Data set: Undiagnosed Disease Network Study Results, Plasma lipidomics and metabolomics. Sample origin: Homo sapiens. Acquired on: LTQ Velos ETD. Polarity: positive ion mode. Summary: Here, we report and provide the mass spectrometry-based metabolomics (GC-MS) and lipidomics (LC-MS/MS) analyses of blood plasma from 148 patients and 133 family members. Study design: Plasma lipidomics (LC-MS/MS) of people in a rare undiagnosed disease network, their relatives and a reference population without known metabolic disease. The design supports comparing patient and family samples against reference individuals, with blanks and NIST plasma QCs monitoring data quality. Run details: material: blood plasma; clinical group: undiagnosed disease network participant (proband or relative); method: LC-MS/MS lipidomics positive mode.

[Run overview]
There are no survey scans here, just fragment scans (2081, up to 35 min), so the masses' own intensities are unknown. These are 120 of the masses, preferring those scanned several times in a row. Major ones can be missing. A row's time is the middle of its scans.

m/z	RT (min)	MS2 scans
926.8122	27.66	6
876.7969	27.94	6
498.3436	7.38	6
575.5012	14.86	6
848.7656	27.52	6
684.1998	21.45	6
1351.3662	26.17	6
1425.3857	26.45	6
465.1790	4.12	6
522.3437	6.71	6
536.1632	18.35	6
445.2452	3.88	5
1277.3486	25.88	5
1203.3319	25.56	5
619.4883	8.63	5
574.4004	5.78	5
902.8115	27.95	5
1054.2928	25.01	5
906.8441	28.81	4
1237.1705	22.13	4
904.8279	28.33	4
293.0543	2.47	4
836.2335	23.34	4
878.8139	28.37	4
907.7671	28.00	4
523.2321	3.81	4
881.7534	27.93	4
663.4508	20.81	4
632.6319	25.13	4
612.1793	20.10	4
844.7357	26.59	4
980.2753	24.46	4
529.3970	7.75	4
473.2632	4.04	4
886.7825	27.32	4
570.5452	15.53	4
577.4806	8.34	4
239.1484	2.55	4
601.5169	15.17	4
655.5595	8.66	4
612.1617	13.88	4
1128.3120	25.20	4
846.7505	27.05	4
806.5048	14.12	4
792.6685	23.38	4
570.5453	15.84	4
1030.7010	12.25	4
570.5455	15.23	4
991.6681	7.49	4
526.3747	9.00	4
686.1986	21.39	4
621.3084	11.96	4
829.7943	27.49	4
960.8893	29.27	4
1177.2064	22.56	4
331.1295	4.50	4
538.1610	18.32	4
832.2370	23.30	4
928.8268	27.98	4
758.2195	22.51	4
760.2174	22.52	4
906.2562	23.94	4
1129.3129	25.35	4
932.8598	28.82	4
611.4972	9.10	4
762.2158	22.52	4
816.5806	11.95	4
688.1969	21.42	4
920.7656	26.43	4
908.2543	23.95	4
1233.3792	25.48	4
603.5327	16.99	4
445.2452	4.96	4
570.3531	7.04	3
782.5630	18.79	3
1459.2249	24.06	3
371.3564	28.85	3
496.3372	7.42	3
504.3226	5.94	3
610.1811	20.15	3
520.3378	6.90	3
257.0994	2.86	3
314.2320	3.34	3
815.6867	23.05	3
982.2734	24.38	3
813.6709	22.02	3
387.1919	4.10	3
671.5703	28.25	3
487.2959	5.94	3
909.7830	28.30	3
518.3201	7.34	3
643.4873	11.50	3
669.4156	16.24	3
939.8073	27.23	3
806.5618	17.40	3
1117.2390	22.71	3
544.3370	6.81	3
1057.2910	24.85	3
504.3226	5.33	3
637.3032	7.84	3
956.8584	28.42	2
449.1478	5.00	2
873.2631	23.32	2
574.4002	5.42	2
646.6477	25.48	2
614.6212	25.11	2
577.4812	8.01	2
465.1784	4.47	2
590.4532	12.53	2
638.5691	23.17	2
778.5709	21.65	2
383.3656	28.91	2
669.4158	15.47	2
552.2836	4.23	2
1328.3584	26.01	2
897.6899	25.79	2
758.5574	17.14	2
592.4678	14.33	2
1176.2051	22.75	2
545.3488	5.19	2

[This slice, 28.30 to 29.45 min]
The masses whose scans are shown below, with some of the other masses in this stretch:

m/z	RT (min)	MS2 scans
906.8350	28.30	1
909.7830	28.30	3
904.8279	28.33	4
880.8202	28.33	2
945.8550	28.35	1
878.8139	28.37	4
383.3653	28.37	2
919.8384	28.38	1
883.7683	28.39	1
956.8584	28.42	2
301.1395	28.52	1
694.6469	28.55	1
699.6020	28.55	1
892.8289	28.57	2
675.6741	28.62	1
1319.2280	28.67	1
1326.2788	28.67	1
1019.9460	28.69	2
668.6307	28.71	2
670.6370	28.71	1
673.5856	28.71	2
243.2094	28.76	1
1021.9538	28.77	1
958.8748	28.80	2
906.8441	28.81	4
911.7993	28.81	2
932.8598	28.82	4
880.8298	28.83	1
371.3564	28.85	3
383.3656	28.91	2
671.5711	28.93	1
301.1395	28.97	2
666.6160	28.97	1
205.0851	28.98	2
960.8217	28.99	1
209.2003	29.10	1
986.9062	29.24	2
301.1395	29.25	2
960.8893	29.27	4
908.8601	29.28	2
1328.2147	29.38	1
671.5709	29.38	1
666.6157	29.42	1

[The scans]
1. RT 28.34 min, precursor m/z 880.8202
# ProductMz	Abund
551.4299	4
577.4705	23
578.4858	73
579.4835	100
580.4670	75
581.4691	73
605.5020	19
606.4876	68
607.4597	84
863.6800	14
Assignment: Ion formula probably C55H108NO6+. The selected precursor is its M+2 isotope peak.

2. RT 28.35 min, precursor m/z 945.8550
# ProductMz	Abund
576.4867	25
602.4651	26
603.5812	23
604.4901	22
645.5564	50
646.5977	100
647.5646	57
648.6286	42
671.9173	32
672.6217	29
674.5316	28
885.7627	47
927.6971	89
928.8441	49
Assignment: Ion formula probably C59H113N2O6+. This ion alone may not settle the call.

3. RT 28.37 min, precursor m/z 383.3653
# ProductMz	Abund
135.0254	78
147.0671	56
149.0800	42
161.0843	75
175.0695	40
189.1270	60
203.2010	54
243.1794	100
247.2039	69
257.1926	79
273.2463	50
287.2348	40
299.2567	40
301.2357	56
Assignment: The ion is C28H47+. This scan alone may not settle the call. Much of the strong signal is not assigned to this ion.

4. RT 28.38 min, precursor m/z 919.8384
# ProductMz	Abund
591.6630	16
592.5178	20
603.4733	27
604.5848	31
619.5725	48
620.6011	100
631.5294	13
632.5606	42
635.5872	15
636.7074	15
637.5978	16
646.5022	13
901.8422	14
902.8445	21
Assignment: The ion is C57H111N2O6+. This ion alone may not settle the call.

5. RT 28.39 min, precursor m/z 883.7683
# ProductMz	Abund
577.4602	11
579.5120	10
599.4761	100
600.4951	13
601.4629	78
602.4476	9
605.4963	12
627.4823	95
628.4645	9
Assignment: The ion is C55H104NaO6+. This scan alone may not settle the call. Much of the strong signal is not assigned to this ion.

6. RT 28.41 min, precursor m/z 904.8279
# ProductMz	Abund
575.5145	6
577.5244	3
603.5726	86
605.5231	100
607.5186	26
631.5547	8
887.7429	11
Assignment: Ion formula probably C57H110NO6+. This scan alone may not settle the call. Estimated probability 0.71.

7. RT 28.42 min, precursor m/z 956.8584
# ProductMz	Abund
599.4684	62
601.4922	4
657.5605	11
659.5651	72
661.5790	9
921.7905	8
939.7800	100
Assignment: Ion formula probably C61H114NO6+. Much of the strong signal is not assigned to this ion.

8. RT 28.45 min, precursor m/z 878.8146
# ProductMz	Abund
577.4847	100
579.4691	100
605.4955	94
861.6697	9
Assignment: Ion formula probably C55H108NO6+. Much of the strong signal is not assigned to this ion.

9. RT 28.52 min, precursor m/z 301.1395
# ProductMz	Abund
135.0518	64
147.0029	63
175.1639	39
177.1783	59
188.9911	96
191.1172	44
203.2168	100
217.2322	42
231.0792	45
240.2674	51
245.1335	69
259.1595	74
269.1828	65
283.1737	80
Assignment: Ion formula probably C16H22NaO4+. This scan alone may not settle the call.

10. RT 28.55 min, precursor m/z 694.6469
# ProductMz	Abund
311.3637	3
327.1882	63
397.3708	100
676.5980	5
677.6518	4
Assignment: Ion formula probably C47H84NO2+. Estimated probability 0.58.

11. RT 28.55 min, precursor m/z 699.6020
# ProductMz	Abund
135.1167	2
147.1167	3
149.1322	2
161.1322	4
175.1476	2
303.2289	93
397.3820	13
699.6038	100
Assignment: Peaks explained: 397.3820 C29H49+, 303.2289 C18H32NaO2+, 161.1322 C12H17+. Likely SE 29:1/18:2, CCCCCC=CCC=CCCCCCCCC(=O)OC1CCC2(C)C(=CCC3C2CCC2(C)C(C(C)CCC(CC)C(C)C)CCC32)C1 or a close isomer (C47H80O2, [M+Na]+). Estimated probability 0.80.

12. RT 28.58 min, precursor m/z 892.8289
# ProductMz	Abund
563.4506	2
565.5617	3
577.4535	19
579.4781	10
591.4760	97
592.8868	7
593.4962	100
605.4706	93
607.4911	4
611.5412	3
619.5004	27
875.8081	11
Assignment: Ion formula probably C56H110NO6+. This scan alone may not settle the call. Much of the strong signal is not assigned to this ion.

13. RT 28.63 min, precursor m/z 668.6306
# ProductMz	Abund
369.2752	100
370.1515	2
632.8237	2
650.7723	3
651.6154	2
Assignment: Ion formula probably C45H82NO2+. This scan alone may not settle the call. Much of the strong signal is not assigned to this ion.

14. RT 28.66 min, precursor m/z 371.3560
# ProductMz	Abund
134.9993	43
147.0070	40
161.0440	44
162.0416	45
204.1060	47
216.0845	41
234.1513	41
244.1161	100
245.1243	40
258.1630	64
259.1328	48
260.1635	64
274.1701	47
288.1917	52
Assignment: Ion formula probably C27H45+. The selected precursor is its M+2 isotope peak.

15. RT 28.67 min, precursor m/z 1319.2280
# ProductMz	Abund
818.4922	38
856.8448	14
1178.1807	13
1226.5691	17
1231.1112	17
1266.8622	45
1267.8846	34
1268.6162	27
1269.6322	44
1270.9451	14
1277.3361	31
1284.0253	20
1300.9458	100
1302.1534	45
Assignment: The ion is C90H160NO4+. This ion alone may not settle the call. Much of the strong signal is not assigned to this ion.

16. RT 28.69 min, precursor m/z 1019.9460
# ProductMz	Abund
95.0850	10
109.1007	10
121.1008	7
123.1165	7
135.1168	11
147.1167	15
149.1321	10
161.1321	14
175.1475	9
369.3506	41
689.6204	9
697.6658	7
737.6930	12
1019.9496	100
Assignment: Ion formula probably C72H123O2+. This scan alone may not settle the call. Estimated probability 0.72.
Possible structures for C72H122O2 [M+H]+ (probability): CC(C)CCCC(C)C1CCC2C3CC=C4CC(CCCCCCCCC=CCCCCCCCC(=O)OC5CCC6(C)C(=CCC7C6CCC6(C)C(C(C)CCCC(C)C)CCC76)C5)CCC4(C)C3CCC12C, p=0.25; not listed, p=0.75

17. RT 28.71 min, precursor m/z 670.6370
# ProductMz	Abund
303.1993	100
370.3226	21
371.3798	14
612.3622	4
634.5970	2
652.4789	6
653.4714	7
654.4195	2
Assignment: Ion formula probably C45H82NO2+. The selected precursor is its M+2 isotope peak.

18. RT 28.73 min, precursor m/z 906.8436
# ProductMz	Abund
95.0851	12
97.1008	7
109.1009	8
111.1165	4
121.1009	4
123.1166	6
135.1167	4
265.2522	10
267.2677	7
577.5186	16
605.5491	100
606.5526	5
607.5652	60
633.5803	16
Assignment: Assigned product ions: 607.5652 C39H75O4+, 605.5491 C39H73O4+. triacylglycerol; TG 54:1; C57H108O6; [M+NH4]+.

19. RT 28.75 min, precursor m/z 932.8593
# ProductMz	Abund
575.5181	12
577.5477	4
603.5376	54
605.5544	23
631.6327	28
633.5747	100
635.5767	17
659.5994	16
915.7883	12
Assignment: The ion is C59H114NO6+.

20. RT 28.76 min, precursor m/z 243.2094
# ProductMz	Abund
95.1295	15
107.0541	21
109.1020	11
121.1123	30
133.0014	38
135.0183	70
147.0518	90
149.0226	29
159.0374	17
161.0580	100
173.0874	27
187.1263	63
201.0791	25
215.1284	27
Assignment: The ion is C18H27+. This scan alone may not settle the call. Much of the strong signal is not assigned to this ion.

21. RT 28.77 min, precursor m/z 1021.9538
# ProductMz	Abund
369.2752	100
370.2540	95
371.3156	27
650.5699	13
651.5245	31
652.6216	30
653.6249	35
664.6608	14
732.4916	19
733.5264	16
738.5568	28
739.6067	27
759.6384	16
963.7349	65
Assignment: Ion formula probably C72H123O2+. The selected precursor is its M+2 isotope peak.

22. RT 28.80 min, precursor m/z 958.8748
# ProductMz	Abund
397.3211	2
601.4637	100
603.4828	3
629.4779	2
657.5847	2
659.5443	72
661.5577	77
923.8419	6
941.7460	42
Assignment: Ion formula probably C61H116NO6+.

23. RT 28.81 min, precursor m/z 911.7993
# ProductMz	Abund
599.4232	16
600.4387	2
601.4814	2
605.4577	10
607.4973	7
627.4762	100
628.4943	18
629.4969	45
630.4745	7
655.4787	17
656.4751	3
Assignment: Elutes with scan 18, and the two masses fit one molecule, C57H108O6, as [M+NH4]+ there and [M+Na]+ here. That would make the ion C57H108NaO6+.

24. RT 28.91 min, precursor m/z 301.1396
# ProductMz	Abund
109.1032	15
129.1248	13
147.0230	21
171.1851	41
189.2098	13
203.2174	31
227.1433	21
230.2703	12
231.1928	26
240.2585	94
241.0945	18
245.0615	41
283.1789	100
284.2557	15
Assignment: The ion is C16H22NaO4+. This scan alone may not settle the call.

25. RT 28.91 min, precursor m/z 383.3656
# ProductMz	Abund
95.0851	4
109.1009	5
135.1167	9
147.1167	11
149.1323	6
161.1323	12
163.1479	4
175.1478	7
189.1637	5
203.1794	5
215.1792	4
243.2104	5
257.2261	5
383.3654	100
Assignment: Fragments: 175.1478 C13H19+, 161.1323 C12H17+, 147.1167 C11H15+, 135.1167 C10H15+. The ion is C28H47+. Estimated probability 1.00.

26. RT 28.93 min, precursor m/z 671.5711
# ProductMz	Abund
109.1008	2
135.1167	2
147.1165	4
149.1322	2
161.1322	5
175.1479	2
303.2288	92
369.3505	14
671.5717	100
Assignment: Fragment formulas: 369.3505 C27H45+, 303.2288 C18H32NaO2+, 161.1322 C12H17+, 147.1165 C11H15+. Tentatively the lipid CE 18:2 (C45H76O2, [M+Na]+). Estimated probability 0.58.

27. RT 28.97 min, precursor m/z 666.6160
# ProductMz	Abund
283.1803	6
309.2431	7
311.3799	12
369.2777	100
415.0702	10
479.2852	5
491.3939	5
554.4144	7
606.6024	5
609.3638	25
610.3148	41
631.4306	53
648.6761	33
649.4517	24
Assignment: Comes out with scan 26, and together they fit one molecule, C45H76O2, as [M+Na]+ there and [M+NH4]+ here. That would make the ion C45H80NO2+.

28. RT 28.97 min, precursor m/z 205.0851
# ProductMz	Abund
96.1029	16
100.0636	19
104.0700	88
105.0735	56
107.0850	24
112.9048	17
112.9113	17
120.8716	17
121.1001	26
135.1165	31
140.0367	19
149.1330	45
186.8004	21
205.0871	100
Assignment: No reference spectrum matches. Formula: undetermined. Small ions: 107.0850 C8H11+.

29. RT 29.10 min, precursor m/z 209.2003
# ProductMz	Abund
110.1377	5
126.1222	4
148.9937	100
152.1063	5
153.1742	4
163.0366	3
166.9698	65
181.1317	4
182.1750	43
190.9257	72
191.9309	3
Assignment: The ion is C13H25N2+. This scan alone may not settle the call. Much of the strong signal is not assigned to this ion.

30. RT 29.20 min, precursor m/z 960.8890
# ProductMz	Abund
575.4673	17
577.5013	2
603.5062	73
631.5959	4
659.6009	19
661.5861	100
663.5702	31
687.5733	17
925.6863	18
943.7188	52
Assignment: The ion is C61H118NO6+. This scan alone may not settle the call. Much of the strong signal is not assigned to this ion.

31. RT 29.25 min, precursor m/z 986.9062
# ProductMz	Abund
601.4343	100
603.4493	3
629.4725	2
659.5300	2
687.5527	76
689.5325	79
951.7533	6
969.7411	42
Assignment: Ion formula probably C63H120NO6+. Much of the strong signal is not assigned to this ion.

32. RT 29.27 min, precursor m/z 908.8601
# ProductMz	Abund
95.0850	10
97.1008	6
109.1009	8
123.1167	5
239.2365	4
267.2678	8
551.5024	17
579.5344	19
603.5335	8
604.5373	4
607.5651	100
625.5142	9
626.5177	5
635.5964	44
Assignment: Fragments: 635.5964 C41H79O4+, 607.5651 C39H75O4+, 579.5344 C37H71O4+, 551.5024 C35H67O4+. [M+NH4]+ of TG 54:0, C57H110O6 (rule-based lipid annotation).

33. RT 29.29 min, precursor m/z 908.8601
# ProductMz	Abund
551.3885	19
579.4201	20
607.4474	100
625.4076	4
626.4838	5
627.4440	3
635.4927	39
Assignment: The ion is C57H114NO6+. This scan alone may not settle the call. Much of the strong signal is not assigned to this ion.

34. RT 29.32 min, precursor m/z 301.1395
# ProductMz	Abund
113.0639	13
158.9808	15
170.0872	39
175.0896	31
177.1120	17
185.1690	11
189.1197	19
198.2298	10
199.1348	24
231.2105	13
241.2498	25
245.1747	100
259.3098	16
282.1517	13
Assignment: Ion formula probably C16H22NaO4+. This scan alone may not settle the call.

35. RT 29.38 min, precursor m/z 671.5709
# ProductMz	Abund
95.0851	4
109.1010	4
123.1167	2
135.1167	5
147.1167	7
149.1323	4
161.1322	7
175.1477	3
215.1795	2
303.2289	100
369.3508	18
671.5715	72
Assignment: Fragments: 369.3508 C27H45+, 303.2289 C18H32NaO2+, 161.1322 C12H17+, 147.1167 C11H15+. Tentatively the lipid CE 18:2 (C45H76O2, [M+Na]+). Estimated probability 0.58.

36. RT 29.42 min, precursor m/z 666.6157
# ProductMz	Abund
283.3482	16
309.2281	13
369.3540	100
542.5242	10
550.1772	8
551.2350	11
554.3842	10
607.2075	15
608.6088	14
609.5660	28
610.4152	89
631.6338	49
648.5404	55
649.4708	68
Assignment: Elutes with scan 35, and together they fit one molecule, C45H76O2, as [M+Na]+ there and [M+NH4]+ here. That would make the ion C45H80NO2+.

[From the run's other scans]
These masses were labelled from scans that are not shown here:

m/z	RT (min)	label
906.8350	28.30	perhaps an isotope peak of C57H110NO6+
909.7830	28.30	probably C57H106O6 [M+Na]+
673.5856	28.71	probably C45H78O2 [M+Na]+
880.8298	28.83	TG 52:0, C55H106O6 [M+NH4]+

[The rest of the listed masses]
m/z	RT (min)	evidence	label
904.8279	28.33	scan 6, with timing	probably [M+NH4]+ of the molecule that gives 909.7830 (C57H106O6)
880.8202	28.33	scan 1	perhaps an isotope peak of C55H108NO6+
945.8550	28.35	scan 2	tentatively C59H113N2O6+
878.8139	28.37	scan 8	tentatively C55H108NO6+ (the spectrum may be mixed)
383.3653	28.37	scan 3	probably C28H47+ (the spectrum may be mixed)
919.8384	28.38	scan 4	probably C57H111N2O6+
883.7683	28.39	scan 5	probably C55H104NaO6+ (the spectrum may be mixed)
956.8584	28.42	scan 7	tentatively C61H114NO6+ (the spectrum may be mixed)
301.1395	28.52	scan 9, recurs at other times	tentatively C16H22NaO4+ (perhaps background, or a peak's tail)
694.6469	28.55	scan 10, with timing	probably [M+NH4]+ of the molecule that gives 699.6020 (likely SE 29:1/18:2 or an isomer)
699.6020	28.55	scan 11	likely SE 29:1/18:2 or an isomer, C47H80O2 [M+Na]+
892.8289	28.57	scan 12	tentatively C56H110NO6+ (the spectrum may be mixed)
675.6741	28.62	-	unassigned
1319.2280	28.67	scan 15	probably C90H160NO4+ (the spectrum may be mixed)
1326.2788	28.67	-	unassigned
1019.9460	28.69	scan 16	tentatively C72H123O2+
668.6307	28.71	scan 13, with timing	probably [M+NH4]+ of the molecule that gives 673.5856 (C45H78O2)
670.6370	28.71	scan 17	perhaps an isotope peak of C45H82NO2+
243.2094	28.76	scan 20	probably C18H27+ (the spectrum may be mixed)
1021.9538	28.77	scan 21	perhaps an isotope peak of C72H123O2+
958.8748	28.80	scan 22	tentatively C61H116NO6+
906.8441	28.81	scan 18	TG 54:1, C57H108O6 [M+NH4]+
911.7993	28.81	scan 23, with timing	probably [M+Na]+ of the molecule that gives 906.8441 (TG 54:1)
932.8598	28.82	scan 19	probably C59H114NO6+
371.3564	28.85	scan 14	perhaps an isotope peak of C27H45+
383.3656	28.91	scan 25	C28H47+
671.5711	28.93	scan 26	tentatively CE 18:2, C45H76O2 [M+Na]+
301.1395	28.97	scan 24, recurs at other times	probably C16H22NaO4+ (perhaps background, or a peak's tail)
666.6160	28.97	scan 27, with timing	probably [M+NH4]+ of the molecule that gives 671.5711 (tentatively CE 18:2)
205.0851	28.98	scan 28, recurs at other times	unassigned (perhaps background, or a peak's tail)
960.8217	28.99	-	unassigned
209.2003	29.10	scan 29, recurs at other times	probably C13H25N2+ (the spectrum may be mixed) (perhaps background, or a peak's tail)
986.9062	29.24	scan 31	tentatively C63H120NO6+ (the spectrum may be mixed)
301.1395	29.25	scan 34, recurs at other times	tentatively C16H22NaO4+ (perhaps background, or a peak's tail)
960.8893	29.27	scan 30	probably C61H118NO6+ (the spectrum may be mixed)
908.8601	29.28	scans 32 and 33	TG 54:0, C57H110O6 [M+NH4]+
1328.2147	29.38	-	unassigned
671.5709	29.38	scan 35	tentatively CE 18:2, C45H76O2 [M+Na]+
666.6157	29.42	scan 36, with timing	probably [M+NH4]+ of the molecule that gives 671.5709 (tentatively CE 18:2)

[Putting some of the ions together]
- At 28.30 min, 2 masses probably come from one molecule, C57H106O6: 909.7830 [M+Na]+ and 904.8279 [M+NH4]+.
- At 28.55 min, 2 masses probably come from one molecule, likely SE 29:1/18:2 or an isomer (C47H80O2): 699.6020 [M+Na]+ and 694.6469 [M+NH4]+.
- At 28.71 min, 2 masses probably come from one molecule, C45H78O2: 673.5856 [M+Na]+ and 668.6307 [M+NH4]+.
- At 28.81 min, 2 masses probably come from one molecule, TG 54:1 (C57H108O6): 906.8441 [M+NH4]+ and 911.7993 [M+Na]+.
- At 28.93 min, 2 masses probably come from one molecule, tentatively CE 18:2 (C45H76O2): 671.5711 [M+Na]+ and 666.6160 [M+NH4]+.
- At 29.38 min, 2 masses probably come from one molecule, tentatively CE 18:2 (C45H76O2): 671.5709 [M+Na]+ and 666.6157 [M+NH4]+.